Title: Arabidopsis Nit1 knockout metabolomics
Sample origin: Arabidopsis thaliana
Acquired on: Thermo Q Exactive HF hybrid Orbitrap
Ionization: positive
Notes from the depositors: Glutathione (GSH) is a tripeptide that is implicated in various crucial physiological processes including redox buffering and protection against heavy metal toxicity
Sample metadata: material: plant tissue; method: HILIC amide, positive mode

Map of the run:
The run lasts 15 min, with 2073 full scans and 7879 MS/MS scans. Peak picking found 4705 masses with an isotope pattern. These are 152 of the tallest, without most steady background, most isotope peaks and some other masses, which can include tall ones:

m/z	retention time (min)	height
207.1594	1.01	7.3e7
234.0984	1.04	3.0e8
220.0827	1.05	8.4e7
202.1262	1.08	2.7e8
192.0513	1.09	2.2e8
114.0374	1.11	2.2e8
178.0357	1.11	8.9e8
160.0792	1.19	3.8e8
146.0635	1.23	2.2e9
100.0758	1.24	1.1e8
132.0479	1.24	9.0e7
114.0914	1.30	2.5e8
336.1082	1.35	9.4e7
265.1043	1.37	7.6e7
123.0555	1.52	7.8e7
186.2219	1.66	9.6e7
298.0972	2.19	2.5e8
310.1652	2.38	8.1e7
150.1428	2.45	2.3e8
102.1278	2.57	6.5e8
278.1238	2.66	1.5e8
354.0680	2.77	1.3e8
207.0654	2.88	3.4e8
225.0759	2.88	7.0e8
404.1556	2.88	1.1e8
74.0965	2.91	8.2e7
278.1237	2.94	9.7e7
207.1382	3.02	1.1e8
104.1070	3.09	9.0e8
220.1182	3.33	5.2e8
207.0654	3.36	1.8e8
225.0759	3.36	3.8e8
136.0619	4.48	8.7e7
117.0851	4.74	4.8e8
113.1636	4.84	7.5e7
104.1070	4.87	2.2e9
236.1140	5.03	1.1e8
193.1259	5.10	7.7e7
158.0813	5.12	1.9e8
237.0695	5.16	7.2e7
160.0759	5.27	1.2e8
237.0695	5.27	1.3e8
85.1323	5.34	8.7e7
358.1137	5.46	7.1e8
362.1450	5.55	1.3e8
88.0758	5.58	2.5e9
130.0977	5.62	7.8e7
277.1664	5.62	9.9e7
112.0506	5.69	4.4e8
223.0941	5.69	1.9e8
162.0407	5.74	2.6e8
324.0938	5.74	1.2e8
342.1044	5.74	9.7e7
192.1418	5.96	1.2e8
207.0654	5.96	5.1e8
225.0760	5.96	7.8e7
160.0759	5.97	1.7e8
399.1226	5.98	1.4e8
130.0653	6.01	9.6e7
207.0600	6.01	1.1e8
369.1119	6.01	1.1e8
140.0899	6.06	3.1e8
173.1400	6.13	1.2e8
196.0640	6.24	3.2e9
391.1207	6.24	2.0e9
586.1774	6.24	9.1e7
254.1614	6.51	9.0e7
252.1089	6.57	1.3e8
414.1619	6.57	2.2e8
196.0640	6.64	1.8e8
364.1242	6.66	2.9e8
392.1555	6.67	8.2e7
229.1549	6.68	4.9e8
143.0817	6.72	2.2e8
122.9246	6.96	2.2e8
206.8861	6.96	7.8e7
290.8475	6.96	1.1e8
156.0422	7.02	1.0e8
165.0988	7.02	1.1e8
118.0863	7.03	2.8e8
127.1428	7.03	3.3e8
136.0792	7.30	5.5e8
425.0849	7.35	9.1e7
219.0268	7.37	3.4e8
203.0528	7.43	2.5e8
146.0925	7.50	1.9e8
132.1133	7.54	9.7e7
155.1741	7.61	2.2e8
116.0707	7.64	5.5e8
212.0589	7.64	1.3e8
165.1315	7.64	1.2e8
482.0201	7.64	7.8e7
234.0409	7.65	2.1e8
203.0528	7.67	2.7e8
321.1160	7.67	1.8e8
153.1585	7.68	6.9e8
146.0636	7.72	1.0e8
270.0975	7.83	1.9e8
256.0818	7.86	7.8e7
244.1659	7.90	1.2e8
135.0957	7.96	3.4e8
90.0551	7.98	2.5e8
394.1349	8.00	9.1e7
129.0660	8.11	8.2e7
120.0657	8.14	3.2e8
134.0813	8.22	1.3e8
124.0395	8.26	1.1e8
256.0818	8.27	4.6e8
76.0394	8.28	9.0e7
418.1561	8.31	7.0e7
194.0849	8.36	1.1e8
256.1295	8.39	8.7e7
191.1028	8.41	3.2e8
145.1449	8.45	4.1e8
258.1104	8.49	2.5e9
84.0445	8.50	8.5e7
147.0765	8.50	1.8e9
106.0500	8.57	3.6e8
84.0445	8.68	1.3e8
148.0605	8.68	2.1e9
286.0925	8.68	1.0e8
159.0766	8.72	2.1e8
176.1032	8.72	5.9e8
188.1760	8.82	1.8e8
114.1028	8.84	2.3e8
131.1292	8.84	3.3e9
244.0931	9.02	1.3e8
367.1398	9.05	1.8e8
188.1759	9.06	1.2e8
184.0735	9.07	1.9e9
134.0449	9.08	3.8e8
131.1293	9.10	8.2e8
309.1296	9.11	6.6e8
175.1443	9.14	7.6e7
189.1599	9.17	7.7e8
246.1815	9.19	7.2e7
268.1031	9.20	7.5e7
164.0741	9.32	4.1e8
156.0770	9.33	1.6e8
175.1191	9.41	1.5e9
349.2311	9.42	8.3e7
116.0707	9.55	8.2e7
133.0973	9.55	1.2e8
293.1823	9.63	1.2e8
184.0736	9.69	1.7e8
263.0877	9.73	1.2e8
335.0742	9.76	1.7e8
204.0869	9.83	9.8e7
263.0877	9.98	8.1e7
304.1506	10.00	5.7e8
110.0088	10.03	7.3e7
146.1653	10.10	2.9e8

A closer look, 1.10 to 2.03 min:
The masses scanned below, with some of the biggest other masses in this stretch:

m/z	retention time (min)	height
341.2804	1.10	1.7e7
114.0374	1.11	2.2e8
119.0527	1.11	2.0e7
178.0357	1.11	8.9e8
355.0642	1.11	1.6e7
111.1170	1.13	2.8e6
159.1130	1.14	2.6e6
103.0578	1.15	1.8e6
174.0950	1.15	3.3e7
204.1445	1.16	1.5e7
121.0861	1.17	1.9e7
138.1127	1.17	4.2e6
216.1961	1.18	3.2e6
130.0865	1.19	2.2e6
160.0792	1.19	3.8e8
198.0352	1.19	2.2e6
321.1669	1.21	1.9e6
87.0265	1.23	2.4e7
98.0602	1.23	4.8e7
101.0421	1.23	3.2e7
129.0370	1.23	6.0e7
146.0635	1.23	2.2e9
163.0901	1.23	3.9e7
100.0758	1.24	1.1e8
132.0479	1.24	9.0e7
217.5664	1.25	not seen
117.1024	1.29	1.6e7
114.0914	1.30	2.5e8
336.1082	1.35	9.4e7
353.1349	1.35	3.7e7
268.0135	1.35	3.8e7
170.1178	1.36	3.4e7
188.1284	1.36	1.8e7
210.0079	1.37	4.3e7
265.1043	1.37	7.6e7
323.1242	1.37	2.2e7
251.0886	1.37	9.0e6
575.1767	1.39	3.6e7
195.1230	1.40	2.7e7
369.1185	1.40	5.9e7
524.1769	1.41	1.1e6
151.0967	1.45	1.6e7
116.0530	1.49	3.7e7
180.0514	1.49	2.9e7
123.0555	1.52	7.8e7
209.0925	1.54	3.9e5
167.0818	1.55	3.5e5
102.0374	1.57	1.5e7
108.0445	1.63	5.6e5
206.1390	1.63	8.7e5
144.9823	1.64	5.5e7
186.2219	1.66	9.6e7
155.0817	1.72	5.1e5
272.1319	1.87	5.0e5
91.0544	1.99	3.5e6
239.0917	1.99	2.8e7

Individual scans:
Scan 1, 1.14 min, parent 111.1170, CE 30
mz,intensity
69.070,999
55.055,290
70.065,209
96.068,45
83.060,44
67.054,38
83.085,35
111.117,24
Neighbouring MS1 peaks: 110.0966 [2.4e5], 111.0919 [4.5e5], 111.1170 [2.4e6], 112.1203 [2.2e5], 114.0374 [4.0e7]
Formula only (level 4): ion C8H15+; adduct uncertain.
Peak assignments: 111.117: C8H15+ (precursor); 69.070: C5H9+ loss of C3H6; 55.055: C4H7+ loss of C4H8

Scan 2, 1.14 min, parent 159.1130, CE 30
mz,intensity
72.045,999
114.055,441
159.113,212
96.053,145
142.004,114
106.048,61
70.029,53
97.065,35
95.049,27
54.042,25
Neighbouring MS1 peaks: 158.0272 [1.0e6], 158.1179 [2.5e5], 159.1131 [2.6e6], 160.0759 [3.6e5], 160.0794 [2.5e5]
Tentatively N,N-dimethylmorpholine-4-carboxamide, CN(C)C(=O)N1CCOCC1 (C7H14N2O2, [M+H]+). Likely class: Oxazinanes.
Chance of each structure for C7H14N2O2 [M+H]+: 0.61 N,N-dimethylmorpholine-4-carboxamide, CN(C)C(=O)N1CCOCC1; 0.39 other
Peak assignments: 159.113: C7H15N2O2+ (precursor); 114.055: C5H8NO2+ loss of C2H7N; 72.045: C3H6NO+ loss of C4H9NO; 70.029: C3H4NO+ loss of C4H11NO

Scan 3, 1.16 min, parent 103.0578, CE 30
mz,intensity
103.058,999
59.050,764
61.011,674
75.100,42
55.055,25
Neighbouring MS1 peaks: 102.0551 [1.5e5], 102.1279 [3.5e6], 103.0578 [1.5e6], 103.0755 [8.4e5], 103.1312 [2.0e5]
Ion formula C5H11S+; adduct and structure open.

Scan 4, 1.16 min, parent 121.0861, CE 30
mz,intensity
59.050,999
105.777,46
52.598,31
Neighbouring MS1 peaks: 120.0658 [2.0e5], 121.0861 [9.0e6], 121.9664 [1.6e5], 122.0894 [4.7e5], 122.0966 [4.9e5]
Tentatively 2-(2-Methoxyethoxy)ethanol, COCCOCCO (C5H12O3, [M+H]+). Likely class: Organooxygen compounds. A better scan would help confirm this.
Chance of each structure for C5H12O3 [M+H]+: 0.55 2-(2-Methoxyethoxy)ethanol, COCCOCCO; 0.45 other
Peak assignments: 59.050: C3H7O+ loss of C2H6O2

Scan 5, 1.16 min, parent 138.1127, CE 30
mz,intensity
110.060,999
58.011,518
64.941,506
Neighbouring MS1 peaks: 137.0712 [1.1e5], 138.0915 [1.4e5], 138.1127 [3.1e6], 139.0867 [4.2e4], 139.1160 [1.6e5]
Tentative composition C5H16NO3+. Another ion of the same compound would help confirm this.

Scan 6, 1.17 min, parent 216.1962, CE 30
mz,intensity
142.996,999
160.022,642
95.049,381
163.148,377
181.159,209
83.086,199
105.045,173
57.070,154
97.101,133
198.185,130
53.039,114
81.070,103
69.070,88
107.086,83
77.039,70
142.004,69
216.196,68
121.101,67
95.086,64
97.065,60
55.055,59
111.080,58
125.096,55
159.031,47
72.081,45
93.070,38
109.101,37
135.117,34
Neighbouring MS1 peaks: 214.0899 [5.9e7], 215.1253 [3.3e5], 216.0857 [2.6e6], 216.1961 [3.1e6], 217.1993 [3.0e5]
Tentative composition C12H26NO2+. Much of the strong signal is not assigned to this ion.

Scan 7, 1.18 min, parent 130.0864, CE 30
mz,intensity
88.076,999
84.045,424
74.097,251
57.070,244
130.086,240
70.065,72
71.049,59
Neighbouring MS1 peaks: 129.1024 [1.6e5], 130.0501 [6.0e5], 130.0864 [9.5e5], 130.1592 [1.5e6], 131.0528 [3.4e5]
C6H12NO2+; most likely C6H11NO2 as [M+H]+. No structure assigned. The spectrum may be mixed.
Peak assignments: 130.086: C6H12NO2+ (precursor); 88.076: C4H10NO+ loss of C2H2O; 84.045: C4H6NO+ loss of C2H6O; 74.097: C4H12N+ loss of C2O2; 71.049: C4H7O+ loss of C2H5NO; 70.065: C4H8N+ loss of C2H4O2; 57.070: C4H9+ loss of C2H3NO2

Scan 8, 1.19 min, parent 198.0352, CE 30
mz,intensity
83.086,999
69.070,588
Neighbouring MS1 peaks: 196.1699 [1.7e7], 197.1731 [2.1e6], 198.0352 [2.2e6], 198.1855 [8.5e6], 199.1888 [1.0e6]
Tentatively 6-methylsulfinylhexanenitrile, C[S+]([O-])CCCCCC#N (C7H13NOS, [M+K]+). Another ion of the same compound would help confirm this. The spectrum may be mixed.
Peak assignments: 83.086: C6H11+; 69.070: C5H9+

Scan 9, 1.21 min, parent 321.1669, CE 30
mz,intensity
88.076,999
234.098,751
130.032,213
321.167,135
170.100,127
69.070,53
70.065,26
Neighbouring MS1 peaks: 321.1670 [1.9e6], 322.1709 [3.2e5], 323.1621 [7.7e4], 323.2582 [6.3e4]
C14H29N2O2S2+; most likely C14H28N2O2S2 as [M+H]+. No structure assigned.
Peak assignments: 321.167: C14H29N2O2S2+ (precursor); 234.098: C10H20NOS2+ loss of C4H9NO; 170.100: C9H16NS+; 130.032: C5H8NOS+; 88.076: C4H10NO+; 69.070: C5H9+

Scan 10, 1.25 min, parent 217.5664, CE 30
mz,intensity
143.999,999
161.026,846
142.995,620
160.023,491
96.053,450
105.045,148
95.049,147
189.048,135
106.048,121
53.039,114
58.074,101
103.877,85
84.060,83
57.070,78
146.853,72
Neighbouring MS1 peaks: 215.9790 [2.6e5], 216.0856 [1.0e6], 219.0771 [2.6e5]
No confident formula. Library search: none.

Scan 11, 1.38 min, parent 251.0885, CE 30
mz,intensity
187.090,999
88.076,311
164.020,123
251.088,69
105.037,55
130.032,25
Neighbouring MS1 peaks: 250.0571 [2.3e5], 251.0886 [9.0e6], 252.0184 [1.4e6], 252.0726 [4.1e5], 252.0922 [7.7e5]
Ion formula C9H19N2O2S2+; adduct and structure open. Another ion of the same compound would help confirm this.
Peak assignments: 251.088: C9H19N2O2S2+ (precursor); 187.090: C8H15N2OS+ loss of CH4OS; 164.020: C5H10NOS2+ loss of C4H9NO; 105.037: C4H9OS+; 88.076: C4H10NO+

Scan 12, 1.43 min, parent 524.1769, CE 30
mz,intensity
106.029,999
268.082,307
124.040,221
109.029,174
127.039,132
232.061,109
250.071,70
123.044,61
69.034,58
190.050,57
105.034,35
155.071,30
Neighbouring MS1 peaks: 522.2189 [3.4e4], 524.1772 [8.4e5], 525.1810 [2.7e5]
Ion formula C24H30NO12+; adduct and structure open. Likely class: Organooxygen compounds.
Peak assignments: 268.082: C12H14NO6+; 250.071: C12H12NO5+; 232.061: C12H10NO4+; 190.050: C10H8NO3+; 127.039: C6H7O3+; 124.040: C6H6NO2+; 123.044: C7H7O2+; 109.029: C6H5O2+; 106.029: C6H4NO+; 69.034: C4H5O+

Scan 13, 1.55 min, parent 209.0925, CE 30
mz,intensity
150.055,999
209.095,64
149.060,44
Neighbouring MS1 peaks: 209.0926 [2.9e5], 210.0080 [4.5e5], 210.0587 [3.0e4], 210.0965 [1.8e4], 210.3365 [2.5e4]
Tentative composition C10H13N2O3+.
Peak assignments: 150.055: C8H8NO2+ loss of C2H5NO; 149.060: C9H9O2+ loss of CH4N2O

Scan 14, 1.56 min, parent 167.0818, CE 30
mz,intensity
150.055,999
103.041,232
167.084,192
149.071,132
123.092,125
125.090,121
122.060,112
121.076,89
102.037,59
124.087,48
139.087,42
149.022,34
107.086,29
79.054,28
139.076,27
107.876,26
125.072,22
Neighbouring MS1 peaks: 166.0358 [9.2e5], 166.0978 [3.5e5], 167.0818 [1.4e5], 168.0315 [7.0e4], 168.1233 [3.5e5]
C8H11N2O2+; most likely C8H10N2O2 as [M+H]+. No structure assigned.
Peak assignments: 150.055: C8H8NO2+ loss of NH3; 149.071: C8H9N2O+ loss of H2O; 139.087: C7H11N2O+ loss of CO; 123.092: C7H11N2+ loss of CO2; 122.060: C7H8NO+ loss of CH3NO; 121.076: C7H9N2+ loss of CH2O2; 103.041: C7H5N+•

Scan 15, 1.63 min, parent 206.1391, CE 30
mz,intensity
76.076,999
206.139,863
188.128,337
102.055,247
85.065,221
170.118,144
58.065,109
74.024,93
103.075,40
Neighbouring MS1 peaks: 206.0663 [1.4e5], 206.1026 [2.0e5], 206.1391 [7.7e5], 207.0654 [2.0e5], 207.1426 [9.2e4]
Dexpanthenol, C9H19NO4, [M+H]+, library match (level 2). SMILES CC(C)(CO)C(O)C(=O)NCCCO. Class: Lipids and lipid-like molecules / Fatty Acyls.
Peak assignments: 206.139: C9H20NO4+ (precursor); 188.128: C9H18NO3+ loss of H2O; 170.118: C9H16NO2+ loss of 2 H2O; 103.075: C5H11O2+ from *C(O)C(C)(C)CO; 102.055: C4H8NO2+ from *C(=O)NCCCO; 85.065: C5H9O+; 76.076: C3H10NO+; 74.024: C2H4NO2+; 58.065: C3H8N+

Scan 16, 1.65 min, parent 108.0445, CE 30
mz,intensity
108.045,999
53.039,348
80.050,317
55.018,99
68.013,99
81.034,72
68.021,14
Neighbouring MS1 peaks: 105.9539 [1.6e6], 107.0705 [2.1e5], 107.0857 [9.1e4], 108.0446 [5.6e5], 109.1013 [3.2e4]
Tentative composition C6H6NO+.
Peak assignments: 108.045: C6H6NO+ (precursor); 81.034: C5H5O+ loss of HCN; 80.050: C5H6N+ loss of CO; 68.013: C3H2NO+ loss of C3H4; 55.018: C3H3O+ loss of C3H3N; 53.039: C4H5+ loss of C2HNO

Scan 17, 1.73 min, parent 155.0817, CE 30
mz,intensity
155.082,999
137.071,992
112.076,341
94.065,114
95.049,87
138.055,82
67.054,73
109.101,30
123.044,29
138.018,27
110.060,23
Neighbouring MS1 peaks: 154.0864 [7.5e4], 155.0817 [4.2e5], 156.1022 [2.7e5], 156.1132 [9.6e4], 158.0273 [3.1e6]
C7H11N2O2+; most likely C7H10N2O2 as [M+H]+. No structure assigned.
Peak assignments: 155.082: C7H11N2O2+ (precursor); 138.055: C7H8NO2+ loss of NH3; 137.071: C7H9N2O+ loss of H2O; 112.076: C6H10NO+ loss of HNCO; 95.049: C6H7O+ loss of CH4N2O; 94.065: C6H8N+ loss of CH3NO2; 67.054: C5H7+ loss of C2H4N2O2

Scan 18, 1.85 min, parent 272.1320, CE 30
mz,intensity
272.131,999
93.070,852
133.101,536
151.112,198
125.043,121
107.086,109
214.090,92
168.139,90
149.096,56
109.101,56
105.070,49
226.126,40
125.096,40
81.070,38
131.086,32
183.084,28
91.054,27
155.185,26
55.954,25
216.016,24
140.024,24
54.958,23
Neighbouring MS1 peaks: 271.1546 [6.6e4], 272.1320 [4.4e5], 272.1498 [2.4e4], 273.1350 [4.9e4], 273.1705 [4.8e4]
Tentative composition C13H22NO3S+.
Peak assignments: 272.131: C13H22NO3S+ (precursor); 226.126: C12H20NOS+ loss of CH2O2; 214.090: C10H16NO2S+ loss of C3H6O; 168.139: C10H18NO+; 151.112: C10H15O+; 149.096: C10H13O+; 133.101: C10H13+; 125.096: C8H13O+; 125.043: C7H9S+; 109.101: C8H13+; 107.086: C8H11+; 105.070: C8H9+; 93.070: C7H9+; 81.070: C6H9+

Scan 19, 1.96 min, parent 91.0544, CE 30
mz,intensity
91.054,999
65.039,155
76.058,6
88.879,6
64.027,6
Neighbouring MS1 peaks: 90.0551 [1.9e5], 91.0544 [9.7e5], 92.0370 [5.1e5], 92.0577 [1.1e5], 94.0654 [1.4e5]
Ion formula C7H7+; adduct and structure open.
Peak assignments: 91.054: C7H7+ (precursor); 65.039: C5H5+ loss of C2H2

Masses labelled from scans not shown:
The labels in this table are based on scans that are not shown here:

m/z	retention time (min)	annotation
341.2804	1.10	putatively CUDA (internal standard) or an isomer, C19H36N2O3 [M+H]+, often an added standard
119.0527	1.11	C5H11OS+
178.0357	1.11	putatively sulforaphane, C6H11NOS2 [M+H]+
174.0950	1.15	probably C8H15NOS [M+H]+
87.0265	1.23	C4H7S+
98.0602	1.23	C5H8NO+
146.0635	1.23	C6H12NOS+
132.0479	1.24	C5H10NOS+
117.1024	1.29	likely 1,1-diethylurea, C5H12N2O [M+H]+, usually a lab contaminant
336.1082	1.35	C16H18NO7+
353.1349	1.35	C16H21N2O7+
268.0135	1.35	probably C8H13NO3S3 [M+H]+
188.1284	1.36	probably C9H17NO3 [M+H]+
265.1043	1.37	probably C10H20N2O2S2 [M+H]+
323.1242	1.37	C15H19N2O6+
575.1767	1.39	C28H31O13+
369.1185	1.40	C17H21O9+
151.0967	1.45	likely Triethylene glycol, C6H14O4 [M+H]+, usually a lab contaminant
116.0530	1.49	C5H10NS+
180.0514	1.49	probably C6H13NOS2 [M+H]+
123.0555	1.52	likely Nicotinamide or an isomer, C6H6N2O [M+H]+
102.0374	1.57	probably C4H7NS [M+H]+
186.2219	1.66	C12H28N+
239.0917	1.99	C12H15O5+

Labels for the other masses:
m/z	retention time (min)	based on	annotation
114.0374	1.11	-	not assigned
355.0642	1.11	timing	probably [2M+H]+ of the molecule that gives 178.0357 (putatively sulforaphane)
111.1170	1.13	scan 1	C8H15+
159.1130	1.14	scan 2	tentatively N,N-dimethylmorpholine-4-carboxamide, C7H14N2O2 [M+H]+
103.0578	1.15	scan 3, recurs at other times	probably C5H11S+ (perhaps background, or a peak's tail)
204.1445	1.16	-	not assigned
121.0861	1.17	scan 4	tentatively 2-(2-Methoxyethoxy)ethanol, C5H12O3 [M+H]+, usually a lab contaminant
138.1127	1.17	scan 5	tentatively C5H16NO3+
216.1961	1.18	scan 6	tentatively C12H26NO2+ (the spectrum may be mixed)
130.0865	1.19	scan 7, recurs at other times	probably C6H11NO2 [M+H]+ (the spectrum may be mixed) (perhaps background, or a peak's tail)
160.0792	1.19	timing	probably [M+H]+ of the molecule that gives 198.0352 (tentatively 6-methylsulfinylhexanenitrile)
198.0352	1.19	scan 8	tentatively 6-methylsulfinylhexanenitrile, C7H13NOS [M+K]+ (the spectrum may be mixed)
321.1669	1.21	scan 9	probably C14H28N2O2S2 [M+H]+
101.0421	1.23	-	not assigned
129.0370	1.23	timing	probably [M+H-NH3]+ of the molecule that gives 146.0635 (C6H11NOS)
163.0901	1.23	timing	probably [M+NH4]+ of the molecule that gives 146.0635 (C6H11NOS)
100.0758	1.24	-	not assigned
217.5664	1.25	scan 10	not assigned
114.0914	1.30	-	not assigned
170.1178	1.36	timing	probably [M+H-H2O]+ of the molecule that gives 188.1284 (C9H17NO3)
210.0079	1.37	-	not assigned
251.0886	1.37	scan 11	probably C9H19N2O2S2+
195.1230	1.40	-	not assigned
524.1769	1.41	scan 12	C24H30NO12+
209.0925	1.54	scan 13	tentatively C10H13N2O3+
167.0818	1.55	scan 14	probably C8H10N2O2 [M+H]+
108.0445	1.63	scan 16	tentatively C6H6NO+
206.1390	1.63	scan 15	putatively Dexpanthenol, C9H19NO4 [M+H]+
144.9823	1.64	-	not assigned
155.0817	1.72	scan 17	probably C7H10N2O2 [M+H]+
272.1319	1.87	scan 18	tentatively C13H22NO3S+
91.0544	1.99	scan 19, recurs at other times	C7H7+ (perhaps background, or a peak's tail)

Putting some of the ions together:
- At 1.11 min, 2 masses probably come from one molecule, putatively sulforaphane (C6H11NOS2): 178.0357 [M+H]+ and 355.0642 [2M+H]+.
- At 1.19 min, 2 masses probably come from one molecule, tentatively 6-methylsulfinylhexanenitrile (C7H13NOS): 198.0352 [M+K]+ and 160.0792 [M+H]+.
- At 1.23 min, 3 masses probably come from one molecule, C6H11NOS: 146.0635 [M+H]+, 163.0901 [M+NH4]+ and 129.0370 [M+H-NH3]+.
- At 1.36 min, 2 masses probably come from one molecule, C9H17NO3: 188.1284 [M+H]+ and 170.1178 [M+H-H2O]+.